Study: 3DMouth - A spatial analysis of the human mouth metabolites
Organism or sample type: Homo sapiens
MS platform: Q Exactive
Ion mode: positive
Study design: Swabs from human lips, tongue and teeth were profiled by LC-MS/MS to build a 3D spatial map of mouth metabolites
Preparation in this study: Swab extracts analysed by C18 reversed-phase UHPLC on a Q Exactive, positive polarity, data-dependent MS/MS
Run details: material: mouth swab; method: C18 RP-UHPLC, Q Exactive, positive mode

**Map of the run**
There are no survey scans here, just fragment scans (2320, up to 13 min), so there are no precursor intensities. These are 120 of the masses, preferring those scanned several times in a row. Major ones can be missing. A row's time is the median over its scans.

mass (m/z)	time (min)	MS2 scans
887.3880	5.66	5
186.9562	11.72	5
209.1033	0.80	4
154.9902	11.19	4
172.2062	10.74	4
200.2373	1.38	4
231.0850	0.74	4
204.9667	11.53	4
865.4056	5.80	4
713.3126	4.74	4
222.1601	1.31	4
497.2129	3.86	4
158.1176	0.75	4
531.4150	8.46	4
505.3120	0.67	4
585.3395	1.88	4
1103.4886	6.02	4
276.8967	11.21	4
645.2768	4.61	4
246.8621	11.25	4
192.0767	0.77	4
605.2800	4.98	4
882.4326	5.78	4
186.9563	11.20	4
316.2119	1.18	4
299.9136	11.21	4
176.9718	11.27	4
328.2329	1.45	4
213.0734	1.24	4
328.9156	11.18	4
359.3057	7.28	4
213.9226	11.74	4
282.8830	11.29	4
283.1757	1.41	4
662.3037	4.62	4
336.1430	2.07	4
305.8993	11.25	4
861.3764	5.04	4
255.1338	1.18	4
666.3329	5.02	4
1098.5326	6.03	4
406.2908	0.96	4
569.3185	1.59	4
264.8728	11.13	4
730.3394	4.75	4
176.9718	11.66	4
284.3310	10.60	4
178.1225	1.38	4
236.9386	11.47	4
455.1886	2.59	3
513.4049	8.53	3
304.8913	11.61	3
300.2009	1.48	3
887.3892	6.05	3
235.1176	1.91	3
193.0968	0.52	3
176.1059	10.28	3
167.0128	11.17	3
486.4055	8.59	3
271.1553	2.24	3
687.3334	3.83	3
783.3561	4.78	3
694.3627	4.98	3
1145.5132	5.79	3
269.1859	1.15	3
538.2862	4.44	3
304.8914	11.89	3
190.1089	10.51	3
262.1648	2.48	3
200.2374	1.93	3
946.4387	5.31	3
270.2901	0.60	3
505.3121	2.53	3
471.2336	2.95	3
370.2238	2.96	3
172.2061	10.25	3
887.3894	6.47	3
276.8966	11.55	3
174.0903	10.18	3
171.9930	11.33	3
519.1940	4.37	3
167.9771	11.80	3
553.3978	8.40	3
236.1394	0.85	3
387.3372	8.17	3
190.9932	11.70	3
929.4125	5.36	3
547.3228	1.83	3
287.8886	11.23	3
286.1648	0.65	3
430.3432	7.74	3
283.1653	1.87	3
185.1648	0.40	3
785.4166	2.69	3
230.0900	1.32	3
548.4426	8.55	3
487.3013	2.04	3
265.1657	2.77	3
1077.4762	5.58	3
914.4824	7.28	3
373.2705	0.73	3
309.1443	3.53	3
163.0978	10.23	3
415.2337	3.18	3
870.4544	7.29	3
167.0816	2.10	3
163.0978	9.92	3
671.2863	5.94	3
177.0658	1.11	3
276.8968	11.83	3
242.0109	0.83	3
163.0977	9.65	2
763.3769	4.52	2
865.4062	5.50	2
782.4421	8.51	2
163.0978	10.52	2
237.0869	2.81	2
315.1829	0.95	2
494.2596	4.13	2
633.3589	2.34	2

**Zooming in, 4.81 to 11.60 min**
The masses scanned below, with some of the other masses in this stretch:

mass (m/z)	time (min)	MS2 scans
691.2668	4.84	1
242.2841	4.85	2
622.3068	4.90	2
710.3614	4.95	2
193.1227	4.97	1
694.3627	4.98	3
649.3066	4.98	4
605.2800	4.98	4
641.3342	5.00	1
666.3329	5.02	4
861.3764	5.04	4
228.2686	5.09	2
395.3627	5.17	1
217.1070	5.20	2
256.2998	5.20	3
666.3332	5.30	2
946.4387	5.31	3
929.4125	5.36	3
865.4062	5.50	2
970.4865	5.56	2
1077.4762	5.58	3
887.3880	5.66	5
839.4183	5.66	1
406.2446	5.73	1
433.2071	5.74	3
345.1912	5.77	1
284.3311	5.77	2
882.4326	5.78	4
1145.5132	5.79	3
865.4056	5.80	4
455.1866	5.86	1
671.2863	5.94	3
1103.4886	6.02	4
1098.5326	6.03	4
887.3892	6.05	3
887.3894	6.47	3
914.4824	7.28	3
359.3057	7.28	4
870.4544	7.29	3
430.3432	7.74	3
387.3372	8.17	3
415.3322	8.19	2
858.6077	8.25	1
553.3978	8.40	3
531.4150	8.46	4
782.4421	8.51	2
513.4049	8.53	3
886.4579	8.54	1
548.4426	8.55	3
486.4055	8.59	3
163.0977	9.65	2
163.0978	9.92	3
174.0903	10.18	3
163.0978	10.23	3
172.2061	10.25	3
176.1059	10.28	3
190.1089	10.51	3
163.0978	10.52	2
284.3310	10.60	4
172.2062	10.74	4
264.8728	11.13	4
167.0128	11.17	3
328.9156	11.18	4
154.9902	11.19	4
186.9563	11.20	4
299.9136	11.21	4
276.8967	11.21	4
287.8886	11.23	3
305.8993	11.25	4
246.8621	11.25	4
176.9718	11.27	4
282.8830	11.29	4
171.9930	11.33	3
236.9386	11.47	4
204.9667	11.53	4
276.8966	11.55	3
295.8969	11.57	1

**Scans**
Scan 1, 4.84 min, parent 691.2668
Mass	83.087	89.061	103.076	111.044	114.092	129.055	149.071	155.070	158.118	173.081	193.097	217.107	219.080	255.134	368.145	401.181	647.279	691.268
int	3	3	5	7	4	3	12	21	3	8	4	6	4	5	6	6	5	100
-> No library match. Formula: undetermined. Mass differences fit CO2 to 647.279. Fragments with one fitting formula: 89.061 C4H9O2+, 83.087 C6H11+.

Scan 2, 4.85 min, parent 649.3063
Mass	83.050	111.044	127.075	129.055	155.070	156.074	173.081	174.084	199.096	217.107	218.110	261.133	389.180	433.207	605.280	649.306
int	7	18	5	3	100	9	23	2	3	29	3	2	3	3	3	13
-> Tentative composition C30H49O15+. Confidence 0.66.
Possible structures for C30H48O15 [M+H]+ (probability): O=C1CCCCC(=O)OCCOCCOC(=O)CCCCC(=O)OCCOCCOC(=O)CCCCC(=O)OCCOCCO1 (in silico): 0.22; other: 0.78
Assigned peaks: 83.050 C5H7O+; 111.044 C6H7O2+; 127.075 C7H11O2+; 217.107 C10H17O5+; 649.306 precursor

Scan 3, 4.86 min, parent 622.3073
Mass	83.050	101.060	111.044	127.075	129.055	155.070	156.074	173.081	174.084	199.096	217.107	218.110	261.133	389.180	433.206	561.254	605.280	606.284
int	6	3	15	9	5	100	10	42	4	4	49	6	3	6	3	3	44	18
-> Ion C28H48NO14+, likely [M+NH4]+ of C28H44O14; structure open. Confidence 0.98. Class: Carboxylic acids and derivatives.
Assigned peaks: 83.050 C5H7O+; 111.044 C6H7O2+; 127.075 C7H11O2+; 129.055 C6H9O3+; 199.096 C10H15O4+; 217.107 C10H17O5+; 389.180 C18H29O9+; 605.280 C28H45O14+ loss of NH3

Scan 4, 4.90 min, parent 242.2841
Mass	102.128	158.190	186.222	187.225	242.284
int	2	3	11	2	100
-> The ion is C16H36N+. Confidence 1.00. Class: Organonitrogen compounds.
Assigned peaks: 102.128 C6H16N+; 158.190 C10H24N+ loss of C6H12; 186.222 C12H28N+ loss of C4H8; 242.284 precursor

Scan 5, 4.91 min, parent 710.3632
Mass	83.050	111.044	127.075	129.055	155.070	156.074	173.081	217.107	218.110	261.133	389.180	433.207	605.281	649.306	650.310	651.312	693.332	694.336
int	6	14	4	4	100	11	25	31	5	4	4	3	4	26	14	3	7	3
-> Ion C32H56NO16+, likely [M+NH4]+ of C32H52O16; structure open. Confidence 0.96. Class: Carboxylic acids and derivatives.
Assigned peaks: 83.050 C5H7O+; 111.044 C6H7O2+; 129.055 C6H9O3+; 217.107 C10H17O5+; 605.281 C28H45O14+; 649.306 C30H49O15+ loss of C2H7NO; 650.310 C29H48NO15+ loss of C3H8O; 693.332 C32H53O16+ loss of NH3

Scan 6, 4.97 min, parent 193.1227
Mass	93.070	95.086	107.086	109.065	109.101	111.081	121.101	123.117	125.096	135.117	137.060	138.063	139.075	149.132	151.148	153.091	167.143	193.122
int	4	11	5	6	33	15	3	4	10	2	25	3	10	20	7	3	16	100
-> The ion is C12H17O2+. Confidence 1.00.
Assigned peaks: 93.070 C7H9+; 95.086 C7H11+ loss of C5H6O2; 107.086 C8H11+ loss of C4H6O2; 109.065 C7H9O+ loss of C5H8O; 109.101 C8H13+ loss of C4H4O2; 111.081 C7H11O+ loss of C5H6O; 121.101 C9H13+ loss of C3H4O2; 123.117 C9H15+ loss of C3H2O2; 125.096 C8H13O+ loss of C4H4O; 135.117 C10H15+ loss of C2H2O2; 137.060 C8H9O2+ loss of C4H8; 139.075 C8H11O2+ loss of C4H6; 149.132 C11H17+ loss of CO2; 153.091 C9H13O2+ loss of C3H4; 193.122 precursor

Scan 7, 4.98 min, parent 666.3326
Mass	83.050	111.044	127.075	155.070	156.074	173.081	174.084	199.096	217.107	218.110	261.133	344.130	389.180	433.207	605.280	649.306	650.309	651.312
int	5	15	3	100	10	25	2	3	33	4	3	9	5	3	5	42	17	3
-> Ion C30H52NO15+, likely [M+NH4]+ of C30H48O15; structure open. Confidence 0.96. Class: Carboxylic acids and derivatives.
Possible structures for C30H48O15 [M+NH4]+ (probability): O=C1CCCCC(=O)OCCOCCOC(=O)CCCCC(=O)OCCOCCOC(=O)CCCCC(=O)OCCOCCO1 (in silico): 0.21; other: 0.79
Assigned peaks: 83.050 C5H7O+; 111.044 C6H7O2+; 217.107 C10H17O5+; 344.130 C22H18NO3+; 389.180 C18H29O9+; 605.280 C28H45O14+ loss of C2H7NO; 649.306 C30H49O15+ loss of NH3

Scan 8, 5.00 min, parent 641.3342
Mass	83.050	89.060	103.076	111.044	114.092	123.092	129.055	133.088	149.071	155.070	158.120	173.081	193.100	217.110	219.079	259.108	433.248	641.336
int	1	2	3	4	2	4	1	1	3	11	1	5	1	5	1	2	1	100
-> Tentative composition C29H53O15+. Confidence 0.63.
Assigned peaks: 83.050 C5H7O+; 89.060 C4H9O2+; 103.076 C5H11O2+; 111.044 C6H7O2+; 129.055 C6H9O3+; 133.088 C6H13O3+; 219.079 C16H11O+; 433.248 C21H37O9+; 641.336 precursor

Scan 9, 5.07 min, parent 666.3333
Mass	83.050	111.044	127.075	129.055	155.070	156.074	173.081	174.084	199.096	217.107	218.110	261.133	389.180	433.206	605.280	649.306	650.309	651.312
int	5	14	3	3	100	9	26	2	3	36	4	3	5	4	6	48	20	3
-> Ion C30H52NO15+, likely [M+NH4]+ of C30H48O15; structure open. Confidence 0.96. Class: Carboxylic acids and derivatives.
Possible structures for C30H48O15 [M+NH4]+ (probability): O=C1CCCCC(=O)OCCOCCOC(=O)CCCCC(=O)OCCOCCOC(=O)CCCCC(=O)OCCOCCO1 (in silico): 0.21; other: 0.79
Assigned peaks: 83.050 C5H7O+; 111.044 C6H7O2+; 217.107 C10H17O5+; 389.180 C18H29O9+; 433.206 C20H33O10+; 605.280 C28H45O14+ loss of C2H7NO; 649.306 C30H49O15+ loss of NH3

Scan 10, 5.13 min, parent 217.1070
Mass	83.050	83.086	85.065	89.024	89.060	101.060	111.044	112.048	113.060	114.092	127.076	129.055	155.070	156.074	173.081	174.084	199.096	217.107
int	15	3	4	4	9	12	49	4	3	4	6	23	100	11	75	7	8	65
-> The ion is C10H17O5+. Possibly formed in the source. Confidence 0.99.
Assigned peaks: 83.050 C5H7O+; 85.065 C5H9O+; 89.060 C4H9O2+; 101.060 C5H9O2+; 111.044 C6H7O2+; 127.076 C7H11O2+ loss of C3H6O3; 129.055 C6H9O3+ loss of C4H8O2; 199.096 C10H15O4+ loss of H2O; 217.107 precursor

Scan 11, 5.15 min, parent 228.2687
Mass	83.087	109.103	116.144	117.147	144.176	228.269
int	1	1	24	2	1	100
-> The ion is C15H34N+. Confidence 1.00. Class: Organonitrogen compounds.
Assigned peaks: 116.144 C7H18N+; 228.269 precursor

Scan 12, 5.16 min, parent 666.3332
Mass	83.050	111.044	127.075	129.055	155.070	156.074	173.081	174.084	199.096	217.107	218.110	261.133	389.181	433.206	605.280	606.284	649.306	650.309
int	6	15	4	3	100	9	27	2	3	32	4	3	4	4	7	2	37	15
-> Ion C30H52NO15+, likely [M+NH4]+ of C30H48O15; structure open. Confidence 0.96. Class: Carboxylic acids and derivatives.
Possible structures for C30H48O15 [M+NH4]+ (probability): O=C1CCCCC(=O)OCCOCCOC(=O)CCCCC(=O)OCCOCCOC(=O)CCCCC(=O)OCCOCCO1 (in silico): 0.21; other: 0.79
Assigned peaks: 83.050 C5H7O+; 111.044 C6H7O2+; 217.107 C10H17O5+; 389.181 C18H29O9+; 605.280 C28H45O14+ loss of C2H7NO; 649.306 C30H49O15+ loss of NH3

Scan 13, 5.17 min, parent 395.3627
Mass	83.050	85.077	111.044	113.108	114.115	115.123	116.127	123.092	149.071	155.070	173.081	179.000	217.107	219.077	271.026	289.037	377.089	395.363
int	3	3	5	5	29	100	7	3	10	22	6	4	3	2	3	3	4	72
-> Tentative composition C24H47N2O2+. Confidence 0.51.
Assigned peaks: 111.044 C6H7O2+; 113.108 C6H13N2+; 115.123 C6H15N2+; 395.363 precursor

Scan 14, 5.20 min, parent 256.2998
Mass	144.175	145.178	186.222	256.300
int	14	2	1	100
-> The ion is C17H38N+. Confidence 1.00. Class: Organonitrogen compounds.
Assigned peaks: 144.175 C9H22N+; 186.222 C12H28N+ loss of C5H10; 256.300 precursor

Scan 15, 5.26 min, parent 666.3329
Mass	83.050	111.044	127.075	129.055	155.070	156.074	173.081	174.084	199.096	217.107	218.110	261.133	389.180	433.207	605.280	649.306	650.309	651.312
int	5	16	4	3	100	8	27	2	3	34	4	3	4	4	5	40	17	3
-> Ion C30H52NO15+, likely [M+NH4]+ of C30H48O15; structure open. Confidence 0.96. Class: Carboxylic acids and derivatives.
Possible structures for C30H48O15 [M+NH4]+ (probability): O=C1CCCCC(=O)OCCOCCOC(=O)CCCCC(=O)OCCOCCOC(=O)CCCCC(=O)OCCOCCO1 (in silico): 0.21; other: 0.79
Assigned peaks: 83.050 C5H7O+; 111.044 C6H7O2+; 217.107 C10H17O5+; 389.180 C18H29O9+; 433.207 C20H33O10+; 605.280 C28H45O14+ loss of C2H7NO; 649.306 C30H49O15+ loss of NH3

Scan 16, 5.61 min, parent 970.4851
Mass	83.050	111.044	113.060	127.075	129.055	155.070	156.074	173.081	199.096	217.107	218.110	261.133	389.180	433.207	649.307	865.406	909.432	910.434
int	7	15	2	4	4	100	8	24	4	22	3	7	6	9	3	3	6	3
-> Tentative composition C44H76NO22+. Confidence 0.70.
Assigned peaks: 83.050 C5H7O+; 111.044 C6H7O2+; 127.075 C7H11O2+; 129.055 C6H9O3+; 217.107 C10H17O5+; 261.133 C12H21O6+; 909.432 C42H69O21+ loss of C2H7NO

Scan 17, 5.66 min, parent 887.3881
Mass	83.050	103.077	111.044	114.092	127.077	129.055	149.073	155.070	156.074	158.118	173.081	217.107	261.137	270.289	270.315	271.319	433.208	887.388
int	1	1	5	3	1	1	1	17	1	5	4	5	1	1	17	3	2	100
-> Ion C40H64NaO20+, likely [M+Na]+ of C40H64O20; structure open. This ion alone may not settle the call. Confidence 0.85.
Assigned peaks: 83.050 C5H7O+; 103.077 C5H11O2+; 111.044 C6H7O2+; 127.077 C7H11O2+; 129.055 C6H9O3+; 261.137 C12H21O6+; 887.388 precursor

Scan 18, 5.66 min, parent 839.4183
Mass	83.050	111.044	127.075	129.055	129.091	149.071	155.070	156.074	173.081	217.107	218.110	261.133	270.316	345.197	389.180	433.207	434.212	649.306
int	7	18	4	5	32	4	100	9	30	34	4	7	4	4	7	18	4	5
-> Tentative composition C38H64NO19+. What was isolated is the M+1 isotope of that ion. Confidence 0.73.

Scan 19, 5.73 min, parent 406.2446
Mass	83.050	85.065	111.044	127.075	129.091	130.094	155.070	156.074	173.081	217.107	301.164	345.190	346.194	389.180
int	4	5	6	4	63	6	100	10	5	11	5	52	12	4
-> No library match. Formula candidates: C19H36NO8+ 0.33.

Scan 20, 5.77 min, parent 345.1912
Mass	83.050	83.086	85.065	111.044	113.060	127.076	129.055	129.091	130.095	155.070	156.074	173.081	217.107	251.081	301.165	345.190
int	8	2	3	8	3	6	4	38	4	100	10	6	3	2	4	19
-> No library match. Formula candidates: C17H29O7+ 0.45.

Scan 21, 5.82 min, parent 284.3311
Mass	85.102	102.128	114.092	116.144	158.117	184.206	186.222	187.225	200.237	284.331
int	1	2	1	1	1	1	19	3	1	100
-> Tentative composition C19H42N+. Confidence 0.77.
Assigned peaks: 102.128 C6H16N+; 186.222 C12H28N+ loss of C7H14; 284.331 precursor

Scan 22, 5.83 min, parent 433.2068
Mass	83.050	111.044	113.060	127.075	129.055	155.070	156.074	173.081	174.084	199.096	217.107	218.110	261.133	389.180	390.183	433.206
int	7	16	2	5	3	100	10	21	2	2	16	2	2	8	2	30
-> Tentatively 1,4,7,14,17,20-hexaoxacyclohexacosane-8,13,21,26-tetrone, O=C1CCCCC(=O)OCCOCCOC(=O)CCCCC(=O)OCCOCCO1 (C20H32O10, [M+H]+). Confidence 0.67. Class: Carboxylic acids and derivatives.
Possible structures for C20H32O10 [M+H]+ (probability): 1,4,7,14,17,20-hexaoxacyclohexacosane-8,13,21,26-tetrone, O=C1CCCCC(=O)OCCOCCOC(=O)CCCCC(=O)OCCOCCO1: 0.67; other: 0.33
Assigned peaks: 83.050 C5H7O+; 111.044 C6H7O2+; 127.075 C7H11O2+; 217.107 C10H17O5+; 389.180 C18H29O9+ loss of C2H4O; 433.206 precursor

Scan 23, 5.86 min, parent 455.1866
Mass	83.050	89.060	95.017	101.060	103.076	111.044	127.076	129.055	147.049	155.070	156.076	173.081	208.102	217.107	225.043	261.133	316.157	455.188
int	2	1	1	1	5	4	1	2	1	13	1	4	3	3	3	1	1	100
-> Tentatively Lactone G (AA-DEG), O=C1CCCCC(=O)OCCOCCO1 (C10H16O5, [2M+Na]+). This ion alone may not settle the call. Confidence 0.52.
Assigned peaks: 83.050 C5H7O+; 89.060 C4H9O2+; 101.060 C5H9O2+; 103.076 C5H11O2+; 111.044 C6H7O2+; 127.076 C7H11O2+; 129.055 C6H9O3+; 225.043 C10H9O6+; 455.188 precursor

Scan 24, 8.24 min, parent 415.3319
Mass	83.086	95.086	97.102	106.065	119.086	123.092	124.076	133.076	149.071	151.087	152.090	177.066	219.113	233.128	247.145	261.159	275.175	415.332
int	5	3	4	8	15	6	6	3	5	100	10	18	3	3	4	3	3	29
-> Ion C26H43N2O2+, likely [M+H]+ of C26H42N2O2; structure open. Confidence 0.94. Class: Benzene and substituted derivatives.
Assigned peaks: 83.086 C6H11+; 97.102 C7H13+; 106.065 C7H8N+; 119.086 C9H11+; 123.092 C7H11N2+; 124.076 C7H10NO+; 149.071 C8H9N2O+; 151.087 C8H11N2O+; 177.066 C9H9N2O2+; 247.145 C14H19N2O2+; 415.332 precursor

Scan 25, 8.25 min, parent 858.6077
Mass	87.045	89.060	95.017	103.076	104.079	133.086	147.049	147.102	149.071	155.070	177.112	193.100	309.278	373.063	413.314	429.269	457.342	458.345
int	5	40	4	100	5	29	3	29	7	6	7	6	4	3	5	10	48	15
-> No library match. Formula: undetermined. Fragments with one fitting formula: 89.060 C4H9O2+, 87.045 C4H7O2+.

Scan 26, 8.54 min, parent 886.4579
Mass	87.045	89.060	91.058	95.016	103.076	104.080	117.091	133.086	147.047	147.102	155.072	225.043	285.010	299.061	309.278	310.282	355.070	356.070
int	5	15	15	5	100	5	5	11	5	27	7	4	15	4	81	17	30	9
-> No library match. Formula: undetermined. Fragments with one fitting formula: 89.060 C4H9O2+, 87.045 C4H7O2+.

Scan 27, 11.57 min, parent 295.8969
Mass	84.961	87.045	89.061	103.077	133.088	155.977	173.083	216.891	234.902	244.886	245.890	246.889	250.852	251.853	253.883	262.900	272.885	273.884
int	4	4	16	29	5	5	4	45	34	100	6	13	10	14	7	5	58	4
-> Reads as inorganic or metal-containing ion. Confidence 0.80.

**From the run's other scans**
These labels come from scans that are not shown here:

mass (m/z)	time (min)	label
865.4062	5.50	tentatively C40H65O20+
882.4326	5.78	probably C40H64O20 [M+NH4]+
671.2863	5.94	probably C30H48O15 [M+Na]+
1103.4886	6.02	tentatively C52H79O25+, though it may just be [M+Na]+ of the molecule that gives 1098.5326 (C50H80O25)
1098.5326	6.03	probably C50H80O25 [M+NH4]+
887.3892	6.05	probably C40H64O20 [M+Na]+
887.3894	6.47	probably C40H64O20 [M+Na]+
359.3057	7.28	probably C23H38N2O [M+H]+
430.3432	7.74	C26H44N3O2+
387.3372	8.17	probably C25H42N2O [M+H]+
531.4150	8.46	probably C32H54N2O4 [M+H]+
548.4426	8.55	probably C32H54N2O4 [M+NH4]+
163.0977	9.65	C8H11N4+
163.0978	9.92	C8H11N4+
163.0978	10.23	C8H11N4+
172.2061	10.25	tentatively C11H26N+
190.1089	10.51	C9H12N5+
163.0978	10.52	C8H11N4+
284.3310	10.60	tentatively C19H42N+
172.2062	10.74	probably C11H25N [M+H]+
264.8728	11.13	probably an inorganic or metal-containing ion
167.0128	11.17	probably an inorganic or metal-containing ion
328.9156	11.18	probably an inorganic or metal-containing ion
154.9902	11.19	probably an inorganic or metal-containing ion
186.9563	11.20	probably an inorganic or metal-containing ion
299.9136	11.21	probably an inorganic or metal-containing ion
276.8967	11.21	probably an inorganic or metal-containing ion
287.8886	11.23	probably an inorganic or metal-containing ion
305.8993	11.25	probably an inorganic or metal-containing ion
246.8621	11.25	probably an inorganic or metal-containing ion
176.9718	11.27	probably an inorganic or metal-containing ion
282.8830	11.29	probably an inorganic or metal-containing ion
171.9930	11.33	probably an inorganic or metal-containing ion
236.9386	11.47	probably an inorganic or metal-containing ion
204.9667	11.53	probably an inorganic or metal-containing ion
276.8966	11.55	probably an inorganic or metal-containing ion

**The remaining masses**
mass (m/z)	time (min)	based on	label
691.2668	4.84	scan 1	no label
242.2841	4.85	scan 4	C16H36N+
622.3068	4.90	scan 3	probably C28H44O14 [M+NH4]+
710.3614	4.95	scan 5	probably C32H52O16 [M+NH4]+
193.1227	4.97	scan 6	C12H17O2+
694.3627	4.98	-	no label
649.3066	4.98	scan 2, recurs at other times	tentatively C30H49O15+ (perhaps background, or a peak's tail)
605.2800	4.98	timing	probably [M+H]+ of the molecule that gives 622.3068 (C28H44O14)
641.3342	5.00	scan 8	tentatively C29H53O15+
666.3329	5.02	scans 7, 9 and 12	probably C30H48O15 [M+NH4]+
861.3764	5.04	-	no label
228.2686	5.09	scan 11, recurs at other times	C15H34N+ (perhaps background, or a peak's tail)
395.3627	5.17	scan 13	tentatively C24H47N2O2+
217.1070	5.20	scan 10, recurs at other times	C10H17O5+ (perhaps background, or a peak's tail)
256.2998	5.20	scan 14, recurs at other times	C17H38N+ (perhaps background, or a peak's tail)
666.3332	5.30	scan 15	probably C30H48O15 [M+NH4]+
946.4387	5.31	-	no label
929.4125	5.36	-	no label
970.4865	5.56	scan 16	tentatively C44H76NO22+
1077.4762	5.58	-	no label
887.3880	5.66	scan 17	probably C40H64O20 [M+Na]+
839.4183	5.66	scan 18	perhaps an isotope peak of C38H64NO19+
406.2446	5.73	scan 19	no label
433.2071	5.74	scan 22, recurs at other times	tentatively 1,4,7,14,17,20-hexaoxacyclohexacosane-8,13,21,26-tetrone, C20H32O10 [M+H]+, usually a lab contaminant (perhaps background, or a peak's tail)
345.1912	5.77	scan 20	no label
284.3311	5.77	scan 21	tentatively C19H42N+
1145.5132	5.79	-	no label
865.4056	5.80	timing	probably [M+H]+ of the molecule that gives 882.4326 (C40H64O20)
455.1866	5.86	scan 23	tentatively Lactone G (AA-DEG), C10H16O5 [2M+Na]+, usually a lab contaminant
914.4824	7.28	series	probably an ethoxylated polymer, one of a series 44.026 Da apart in neutral mass
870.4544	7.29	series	probably an ethoxylated polymer, one of a series 44.026 Da apart in neutral mass
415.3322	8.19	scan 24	probably C26H42N2O2 [M+H]+
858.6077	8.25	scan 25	no label
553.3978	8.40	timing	probably [M+Na]+ of the molecule that gives 531.4150 (C32H54N2O4)
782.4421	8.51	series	probably an ethoxylated polymer, one of a series 44.026 Da apart in neutral mass
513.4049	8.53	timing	probably [M+H-H2O]+ of the molecule that gives 531.4150 (C32H54N2O4)
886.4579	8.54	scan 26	no label
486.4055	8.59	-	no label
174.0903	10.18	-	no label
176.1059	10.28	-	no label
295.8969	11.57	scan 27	probably an inorganic or metal-containing ion

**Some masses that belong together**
- At 4.90 min, 2 masses probably come from one molecule, C28H44O14: 622.3068 [M+NH4]+ and 605.2800 [M+H]+.
- At 5.78 min, 2 masses probably come from one molecule, C40H64O20: 882.4326 [M+NH4]+ and 865.4056 [M+H]+.
- At 8.46 min, 3 masses probably come from one molecule, C32H54N2O4: 531.4150 [M+H]+, 553.3978 [M+Na]+ and 513.4049 [M+H-H2O]+.